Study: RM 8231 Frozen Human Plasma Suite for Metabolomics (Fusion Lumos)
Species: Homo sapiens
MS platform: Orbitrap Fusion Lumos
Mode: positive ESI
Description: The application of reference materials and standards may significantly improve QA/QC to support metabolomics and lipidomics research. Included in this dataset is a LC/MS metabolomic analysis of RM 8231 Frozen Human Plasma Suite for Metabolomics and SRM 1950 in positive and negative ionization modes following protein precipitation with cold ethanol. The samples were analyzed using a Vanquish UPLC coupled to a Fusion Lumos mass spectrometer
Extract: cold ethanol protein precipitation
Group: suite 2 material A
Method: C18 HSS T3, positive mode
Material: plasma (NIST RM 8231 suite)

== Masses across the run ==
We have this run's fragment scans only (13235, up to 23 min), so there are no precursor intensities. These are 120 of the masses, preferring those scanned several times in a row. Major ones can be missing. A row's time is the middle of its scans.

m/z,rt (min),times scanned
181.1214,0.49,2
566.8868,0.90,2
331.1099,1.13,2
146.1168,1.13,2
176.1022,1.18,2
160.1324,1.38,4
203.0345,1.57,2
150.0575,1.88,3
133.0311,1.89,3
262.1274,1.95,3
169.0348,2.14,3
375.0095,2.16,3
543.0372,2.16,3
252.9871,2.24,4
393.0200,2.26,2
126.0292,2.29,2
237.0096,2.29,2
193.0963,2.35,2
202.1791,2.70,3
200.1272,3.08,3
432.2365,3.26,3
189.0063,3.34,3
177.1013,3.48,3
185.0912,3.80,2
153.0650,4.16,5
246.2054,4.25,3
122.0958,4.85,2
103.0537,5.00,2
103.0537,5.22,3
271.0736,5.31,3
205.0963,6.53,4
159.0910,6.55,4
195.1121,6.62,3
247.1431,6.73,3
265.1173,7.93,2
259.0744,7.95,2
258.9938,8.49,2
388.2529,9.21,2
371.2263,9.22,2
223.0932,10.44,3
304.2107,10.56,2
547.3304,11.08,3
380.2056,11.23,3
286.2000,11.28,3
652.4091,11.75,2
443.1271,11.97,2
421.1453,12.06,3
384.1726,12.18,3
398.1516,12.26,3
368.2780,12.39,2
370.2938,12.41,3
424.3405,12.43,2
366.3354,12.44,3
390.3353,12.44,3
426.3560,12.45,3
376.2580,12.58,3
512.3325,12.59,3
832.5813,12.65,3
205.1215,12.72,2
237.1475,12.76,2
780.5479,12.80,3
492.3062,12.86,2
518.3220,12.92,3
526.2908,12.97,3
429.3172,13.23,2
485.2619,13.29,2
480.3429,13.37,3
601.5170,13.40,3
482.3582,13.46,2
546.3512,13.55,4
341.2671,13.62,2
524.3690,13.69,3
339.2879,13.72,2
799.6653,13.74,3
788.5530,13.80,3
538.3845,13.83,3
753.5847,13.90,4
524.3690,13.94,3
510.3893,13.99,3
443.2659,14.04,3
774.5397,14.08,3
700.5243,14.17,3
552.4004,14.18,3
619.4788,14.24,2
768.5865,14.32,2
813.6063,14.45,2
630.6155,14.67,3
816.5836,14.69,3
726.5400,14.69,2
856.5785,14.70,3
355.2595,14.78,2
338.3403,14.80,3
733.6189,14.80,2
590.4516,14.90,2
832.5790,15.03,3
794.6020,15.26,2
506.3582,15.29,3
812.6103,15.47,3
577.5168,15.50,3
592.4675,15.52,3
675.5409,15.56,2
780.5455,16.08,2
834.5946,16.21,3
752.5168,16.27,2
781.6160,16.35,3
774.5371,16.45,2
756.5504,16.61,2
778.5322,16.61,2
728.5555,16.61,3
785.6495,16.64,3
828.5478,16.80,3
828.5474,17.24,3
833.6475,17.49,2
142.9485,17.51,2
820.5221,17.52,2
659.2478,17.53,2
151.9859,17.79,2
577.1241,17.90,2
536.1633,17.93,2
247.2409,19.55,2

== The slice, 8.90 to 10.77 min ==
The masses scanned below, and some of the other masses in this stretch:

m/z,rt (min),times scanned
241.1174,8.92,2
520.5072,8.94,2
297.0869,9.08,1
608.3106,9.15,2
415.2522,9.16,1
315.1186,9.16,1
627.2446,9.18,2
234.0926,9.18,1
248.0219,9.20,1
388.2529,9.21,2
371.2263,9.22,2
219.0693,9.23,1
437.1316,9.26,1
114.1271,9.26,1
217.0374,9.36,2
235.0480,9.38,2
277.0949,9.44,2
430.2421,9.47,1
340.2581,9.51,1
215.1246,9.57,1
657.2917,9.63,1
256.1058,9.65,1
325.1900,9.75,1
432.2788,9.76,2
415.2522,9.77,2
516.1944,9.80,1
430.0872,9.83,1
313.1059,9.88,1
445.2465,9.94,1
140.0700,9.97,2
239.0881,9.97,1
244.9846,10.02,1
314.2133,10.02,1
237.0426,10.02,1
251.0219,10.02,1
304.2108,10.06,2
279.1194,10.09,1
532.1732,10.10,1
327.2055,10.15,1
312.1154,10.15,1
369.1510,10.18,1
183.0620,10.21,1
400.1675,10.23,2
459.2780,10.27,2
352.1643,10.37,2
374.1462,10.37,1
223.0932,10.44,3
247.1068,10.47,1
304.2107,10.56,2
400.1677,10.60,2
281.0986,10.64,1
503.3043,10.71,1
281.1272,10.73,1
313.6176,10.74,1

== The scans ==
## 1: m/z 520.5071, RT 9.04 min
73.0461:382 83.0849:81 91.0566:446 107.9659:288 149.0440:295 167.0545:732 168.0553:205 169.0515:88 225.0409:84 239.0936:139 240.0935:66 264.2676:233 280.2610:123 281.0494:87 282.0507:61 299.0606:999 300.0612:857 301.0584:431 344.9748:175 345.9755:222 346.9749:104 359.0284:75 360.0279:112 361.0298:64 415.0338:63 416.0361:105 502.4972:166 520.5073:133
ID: Fragments with one fitting formula: 83.0849 C6H11+. No formula scored well. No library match.

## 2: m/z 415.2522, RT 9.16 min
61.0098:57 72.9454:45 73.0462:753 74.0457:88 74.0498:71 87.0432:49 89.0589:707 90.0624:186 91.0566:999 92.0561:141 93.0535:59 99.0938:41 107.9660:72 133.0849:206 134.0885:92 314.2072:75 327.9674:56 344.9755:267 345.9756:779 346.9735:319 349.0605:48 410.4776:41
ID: Composition C18H39O10+; not identified further. Much of the strong signal is not assigned to this ion.

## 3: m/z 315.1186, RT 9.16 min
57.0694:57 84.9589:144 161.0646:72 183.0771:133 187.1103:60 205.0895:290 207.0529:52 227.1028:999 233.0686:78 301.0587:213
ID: Precursor loses C5H8O4 to 183.0771. Fragments with one fitting formula: 57.0694 C4H9+. No formula scored well. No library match.

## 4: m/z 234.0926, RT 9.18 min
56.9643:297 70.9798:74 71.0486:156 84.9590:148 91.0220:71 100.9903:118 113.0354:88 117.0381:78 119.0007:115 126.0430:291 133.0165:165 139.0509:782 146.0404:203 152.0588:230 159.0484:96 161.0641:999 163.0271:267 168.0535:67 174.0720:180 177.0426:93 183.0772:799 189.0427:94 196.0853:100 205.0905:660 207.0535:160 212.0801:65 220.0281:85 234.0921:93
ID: Precursor loses C2H4O2 to 174.0720. Fragments with one fitting formula: 71.0486 C4H7O+. No formula scored well. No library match.

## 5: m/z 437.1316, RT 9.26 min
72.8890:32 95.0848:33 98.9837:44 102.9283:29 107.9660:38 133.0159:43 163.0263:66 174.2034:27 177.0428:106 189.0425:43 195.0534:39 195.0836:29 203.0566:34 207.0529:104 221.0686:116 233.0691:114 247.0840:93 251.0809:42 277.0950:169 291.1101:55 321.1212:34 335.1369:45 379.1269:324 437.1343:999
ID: Likely metal adduct ion. Confidence 0.59.

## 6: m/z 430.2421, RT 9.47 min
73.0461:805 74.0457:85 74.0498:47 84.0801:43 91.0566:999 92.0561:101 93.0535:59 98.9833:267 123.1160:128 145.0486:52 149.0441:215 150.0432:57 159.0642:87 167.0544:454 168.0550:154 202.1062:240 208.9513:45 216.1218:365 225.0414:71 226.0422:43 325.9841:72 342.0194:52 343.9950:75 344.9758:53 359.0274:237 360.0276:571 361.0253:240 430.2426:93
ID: Likely metal adduct ion. Confidence 0.78.

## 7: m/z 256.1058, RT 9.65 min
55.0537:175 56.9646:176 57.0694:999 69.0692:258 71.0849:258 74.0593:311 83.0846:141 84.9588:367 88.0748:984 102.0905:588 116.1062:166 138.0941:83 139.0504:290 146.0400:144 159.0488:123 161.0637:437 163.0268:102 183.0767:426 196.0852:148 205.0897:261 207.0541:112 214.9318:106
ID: Precursor loses C2H4O2 to 196.0852. Fragments with one fitting formula: 116.1062 C6H14NO+, 102.0905 C5H12NO+, 88.0748 C4H10NO+, 83.0846 C6H11+, 74.0593 C3H8NO+, 71.0849 C5H11+, 69.0692 C5H9+, 57.0694 C4H9+, 55.0537 C4H7+. No formula scored well. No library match.

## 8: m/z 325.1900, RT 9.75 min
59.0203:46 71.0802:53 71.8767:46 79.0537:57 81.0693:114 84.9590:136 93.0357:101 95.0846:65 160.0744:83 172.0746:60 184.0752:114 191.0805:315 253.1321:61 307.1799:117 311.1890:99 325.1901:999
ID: Fragments with one fitting formula: 95.0846 C7H11+, 81.0693 C6H9+, 79.0537 C6H7+. No formula scored well. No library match.

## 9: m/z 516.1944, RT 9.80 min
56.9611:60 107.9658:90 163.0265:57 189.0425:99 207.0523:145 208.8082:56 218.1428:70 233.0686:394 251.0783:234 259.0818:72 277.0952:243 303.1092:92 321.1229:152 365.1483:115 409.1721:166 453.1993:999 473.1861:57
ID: Formula candidates: C21H36NNaO10P+ 0.52. If right, neutral C21H36NO10P, [M+Na]+. Assuming C21H36NNaO10P+: fragment formulas: 473.1861 C20H35NaO9P+, 409.1721 C19H31NaO6P+, 365.1483 C19H26O5P+, 303.1092 C15H21NaO3P+, 277.0952 C13H19NaO3P+, 251.0783 C11H17NaO3P+. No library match.

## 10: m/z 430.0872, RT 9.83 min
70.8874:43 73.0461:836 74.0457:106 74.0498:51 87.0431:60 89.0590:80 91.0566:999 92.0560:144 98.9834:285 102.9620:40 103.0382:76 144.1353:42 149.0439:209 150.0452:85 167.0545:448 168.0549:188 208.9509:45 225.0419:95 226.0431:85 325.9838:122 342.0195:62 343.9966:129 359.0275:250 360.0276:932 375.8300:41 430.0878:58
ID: Fragments with one fitting formula: 103.0382 C4H7O3+, 89.0590 C4H9O2+, 87.0431 C4H7O2+. No formula scored well. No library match.

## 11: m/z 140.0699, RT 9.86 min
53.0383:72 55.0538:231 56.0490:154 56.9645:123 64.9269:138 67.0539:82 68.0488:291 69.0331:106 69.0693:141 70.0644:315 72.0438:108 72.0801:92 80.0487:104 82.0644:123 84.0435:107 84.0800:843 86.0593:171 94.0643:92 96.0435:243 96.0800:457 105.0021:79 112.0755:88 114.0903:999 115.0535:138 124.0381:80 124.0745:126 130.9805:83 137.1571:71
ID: Composition C7H10NO2+; not identified further. Confidence 1.00.
Assigned peaks: 53.0383: C4H5+ (C3H5NO2 lost); 55.0538: C4H7+ (C3H3NO2 lost); 56.0490: C3H6N+ (C4H4O2 lost); 67.0539: C5H7+ (C2H3NO2 lost); 68.0488: C4H6N+ (C3H4O2 lost); 69.0331: C4H5O+ (C3H5NO lost); 69.0693: C5H9+ (C2HNO2 lost); 70.0644: C4H8N+ (C3H2O2 lost); 72.0438: C3H6NO+ (C4H4O lost); 80.0487: C5H6N+ (C2H4O2 lost); 82.0644: C5H8N+ (C2H2O2 lost); 84.0435: C4H6NO+ (C3H4O lost); 84.0800: C5H10N+ (C2O2 lost); 86.0593: C4H8NO+ (C3H2O lost); 94.0643: C6H8N+ (CH2O2 lost); 96.0435: C5H6NO+ (C2H4O lost); 96.0800: C6H10N+ (CO2 lost); 112.0755: C6H10NO+ (CO lost); 124.0381: C6H6NO2+ (CH4 lost)

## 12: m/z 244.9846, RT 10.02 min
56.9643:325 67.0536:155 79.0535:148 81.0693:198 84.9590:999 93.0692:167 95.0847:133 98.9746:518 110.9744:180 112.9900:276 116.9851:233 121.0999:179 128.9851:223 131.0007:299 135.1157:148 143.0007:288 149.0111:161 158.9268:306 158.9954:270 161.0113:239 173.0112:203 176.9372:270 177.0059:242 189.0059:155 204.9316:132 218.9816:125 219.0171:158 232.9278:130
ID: No formula scored well. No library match.

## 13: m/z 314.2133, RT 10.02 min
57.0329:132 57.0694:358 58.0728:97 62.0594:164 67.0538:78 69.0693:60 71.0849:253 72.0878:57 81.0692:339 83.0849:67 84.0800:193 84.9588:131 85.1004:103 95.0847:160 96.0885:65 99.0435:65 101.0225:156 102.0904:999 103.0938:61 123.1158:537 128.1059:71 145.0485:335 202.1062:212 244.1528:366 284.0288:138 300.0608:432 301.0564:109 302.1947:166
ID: Fragments with one fitting formula: 128.1059 C7H14NO+, 123.1158 C9H15+, 102.0904 C5H12NO+, 101.0225 C4H5O3+, 99.0435 C5H7O2+, 95.0847 C7H11+, 85.1004 C6H13+, 84.0800 C5H10N+, 83.0849 C6H11+, 81.0692 C6H9+, 71.0849 C5H11+, 69.0693 C5H9+, 67.0538 C5H7+, 62.0594 C2H8NO+, 57.0694 C4H9+, 57.0329 C3H5O+. No formula scored well. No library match.

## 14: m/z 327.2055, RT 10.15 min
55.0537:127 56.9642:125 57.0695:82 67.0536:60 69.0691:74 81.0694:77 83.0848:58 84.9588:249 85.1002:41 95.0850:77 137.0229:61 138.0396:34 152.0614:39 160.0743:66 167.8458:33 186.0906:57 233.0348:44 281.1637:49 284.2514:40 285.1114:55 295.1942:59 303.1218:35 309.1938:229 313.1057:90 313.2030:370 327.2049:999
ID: Composition C20H27N2O2+; not identified further.

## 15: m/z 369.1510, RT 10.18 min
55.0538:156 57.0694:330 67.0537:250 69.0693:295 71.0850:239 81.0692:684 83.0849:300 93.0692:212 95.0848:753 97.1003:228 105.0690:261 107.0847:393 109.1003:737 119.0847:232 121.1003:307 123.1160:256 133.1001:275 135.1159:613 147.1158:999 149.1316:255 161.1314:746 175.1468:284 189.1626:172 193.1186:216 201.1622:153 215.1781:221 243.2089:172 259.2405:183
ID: Precursor loses C6H8O6 to 193.1186. Fragments with one fitting formula: 161.1314 C12H17+, 149.1316 C11H17+, 147.1158 C11H15+, 135.1159 C10H15+, 133.1001 C10H13+, 123.1160 C9H15+, 121.1003 C9H13+, 119.0847 C9H11+, 109.1003 C8H13+, 107.0847 C8H11+, 105.0690 C8H9+, 97.1003 C7H13+, 95.0848 C7H11+, 93.0692 C7H9+, 83.0849 C6H11+, 81.0692 C6H9+, 71.0850 C5H11+, 69.0693 C5H9+, 67.0537 C5H7+, 57.0694 C4H9+, 55.0538 C4H7+. Formula candidates: C16H26NaO8+ 0.14. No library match.

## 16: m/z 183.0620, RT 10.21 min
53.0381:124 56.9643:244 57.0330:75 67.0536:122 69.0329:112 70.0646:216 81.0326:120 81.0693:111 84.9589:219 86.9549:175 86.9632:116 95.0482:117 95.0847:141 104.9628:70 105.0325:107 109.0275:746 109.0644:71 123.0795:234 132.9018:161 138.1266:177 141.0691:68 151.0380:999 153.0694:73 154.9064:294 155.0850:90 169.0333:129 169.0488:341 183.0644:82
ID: Fragments with one fitting formula: 109.0275 C6H5O2+, 81.0693 C6H9+, 69.0329 C4H5O+, 67.0536 C5H7+, 57.0330 C3H5O+, 53.0381 C4H5+. No formula scored well. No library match.

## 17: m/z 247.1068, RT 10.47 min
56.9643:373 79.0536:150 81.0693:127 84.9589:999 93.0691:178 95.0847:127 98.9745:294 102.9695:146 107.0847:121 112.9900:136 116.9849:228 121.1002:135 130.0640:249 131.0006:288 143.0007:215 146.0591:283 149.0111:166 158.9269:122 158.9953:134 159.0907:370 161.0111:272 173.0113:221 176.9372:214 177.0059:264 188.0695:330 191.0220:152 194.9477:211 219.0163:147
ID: Reads as calcium adduct ion (CaC7H19N4O3+). Confidence 0.54.

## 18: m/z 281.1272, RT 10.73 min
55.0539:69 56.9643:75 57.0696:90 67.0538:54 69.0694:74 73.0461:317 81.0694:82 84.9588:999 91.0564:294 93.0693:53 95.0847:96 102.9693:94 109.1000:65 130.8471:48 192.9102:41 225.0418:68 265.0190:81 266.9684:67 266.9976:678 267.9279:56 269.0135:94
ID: Reads as calcium adduct ion (CaC11H21N4O2+). Confidence 0.86.

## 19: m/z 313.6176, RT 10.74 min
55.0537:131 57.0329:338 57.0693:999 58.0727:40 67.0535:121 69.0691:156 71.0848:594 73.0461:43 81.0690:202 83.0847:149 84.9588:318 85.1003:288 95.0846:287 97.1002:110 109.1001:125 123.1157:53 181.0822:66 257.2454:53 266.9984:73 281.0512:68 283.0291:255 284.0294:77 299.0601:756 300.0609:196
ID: Fragments with one fitting formula: 109.1001 C8H13+, 97.1002 C7H13+, 95.0846 C7H11+, 85.1003 C6H13+, 83.0847 C6H11+, 81.0690 C6H9+, 71.0848 C5H11+, 69.0691 C5H9+, 67.0535 C5H7+, 57.0693 C4H9+, 57.0329 C3H5O+, 55.0537 C4H7+. No formula scored well. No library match.

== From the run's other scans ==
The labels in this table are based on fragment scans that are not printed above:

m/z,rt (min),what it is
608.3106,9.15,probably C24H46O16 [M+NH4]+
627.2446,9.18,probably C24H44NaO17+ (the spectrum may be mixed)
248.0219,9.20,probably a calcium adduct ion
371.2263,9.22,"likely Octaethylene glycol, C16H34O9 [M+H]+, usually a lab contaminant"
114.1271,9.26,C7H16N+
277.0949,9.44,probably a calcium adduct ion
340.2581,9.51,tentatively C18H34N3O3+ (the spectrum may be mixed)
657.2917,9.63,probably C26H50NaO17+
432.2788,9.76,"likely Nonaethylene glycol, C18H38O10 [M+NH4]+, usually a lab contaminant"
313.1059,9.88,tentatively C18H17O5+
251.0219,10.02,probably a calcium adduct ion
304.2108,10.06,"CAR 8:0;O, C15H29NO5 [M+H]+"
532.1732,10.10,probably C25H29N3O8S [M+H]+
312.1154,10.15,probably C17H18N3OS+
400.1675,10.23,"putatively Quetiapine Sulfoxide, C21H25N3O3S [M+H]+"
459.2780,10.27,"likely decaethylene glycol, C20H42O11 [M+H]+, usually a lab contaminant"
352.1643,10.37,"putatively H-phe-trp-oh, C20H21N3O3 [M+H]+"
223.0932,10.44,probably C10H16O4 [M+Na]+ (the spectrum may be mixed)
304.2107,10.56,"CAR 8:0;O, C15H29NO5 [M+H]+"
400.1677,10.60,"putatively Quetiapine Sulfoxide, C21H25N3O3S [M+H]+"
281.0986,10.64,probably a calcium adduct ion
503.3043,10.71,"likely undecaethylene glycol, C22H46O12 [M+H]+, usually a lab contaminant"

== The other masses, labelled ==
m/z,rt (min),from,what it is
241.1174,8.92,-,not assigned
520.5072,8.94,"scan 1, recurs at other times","not assigned (perhaps background, or a peak's tail)"
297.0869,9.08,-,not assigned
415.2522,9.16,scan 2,"probably C18H39O10+ (the spectrum may be mixed), in a PEG-type series, so probably a contaminant"
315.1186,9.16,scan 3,not assigned
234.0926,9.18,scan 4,not assigned
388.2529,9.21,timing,"probably [M+NH4]+ of the molecule that gives 371.2263 (likely Octaethylene glycol), usually a lab contaminant"
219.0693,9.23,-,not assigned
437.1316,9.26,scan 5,probably a metal adduct ion
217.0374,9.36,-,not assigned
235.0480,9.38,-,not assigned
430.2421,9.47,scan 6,probably a metal adduct ion
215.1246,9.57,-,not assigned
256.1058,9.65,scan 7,not assigned
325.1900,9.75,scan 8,not assigned
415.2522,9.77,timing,"probably [M+H]+ of the molecule that gives 432.2788 (likely Nonaethylene glycol), usually a lab contaminant"
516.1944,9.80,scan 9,not assigned
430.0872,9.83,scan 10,not assigned
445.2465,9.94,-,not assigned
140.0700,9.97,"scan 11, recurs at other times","C7H10NO2+ (perhaps background, or a peak's tail)"
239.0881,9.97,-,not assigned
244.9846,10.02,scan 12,not assigned
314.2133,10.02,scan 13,not assigned
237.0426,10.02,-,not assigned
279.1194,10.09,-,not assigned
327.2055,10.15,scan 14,probably C20H27N2O2+
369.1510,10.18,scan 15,not assigned
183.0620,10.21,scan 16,not assigned
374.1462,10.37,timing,probably [M+Na]+ of the molecule that gives 352.1643 (putatively H-phe-trp-oh)
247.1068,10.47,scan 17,probably a calcium adduct ion
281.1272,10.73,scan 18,probably a calcium adduct ion
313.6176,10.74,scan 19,not assigned

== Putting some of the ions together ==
- At 9.22 min, 2 masses probably come from one molecule, likely Octaethylene glycol (C16H34O9), usually a lab contaminant: 371.2263 [M+H]+ and 388.2529 [M+NH4]+.
- At 9.76 min, 2 masses probably come from one molecule, likely Nonaethylene glycol (C18H38O10), usually a lab contaminant: 432.2788 [M+NH4]+ and 415.2522 [M+H]+.
- At 10.37 min, 2 masses probably come from one molecule, putatively H-phe-trp-oh (C20H21N3O3): 352.1643 [M+H]+ and 374.1462 [M+Na]+.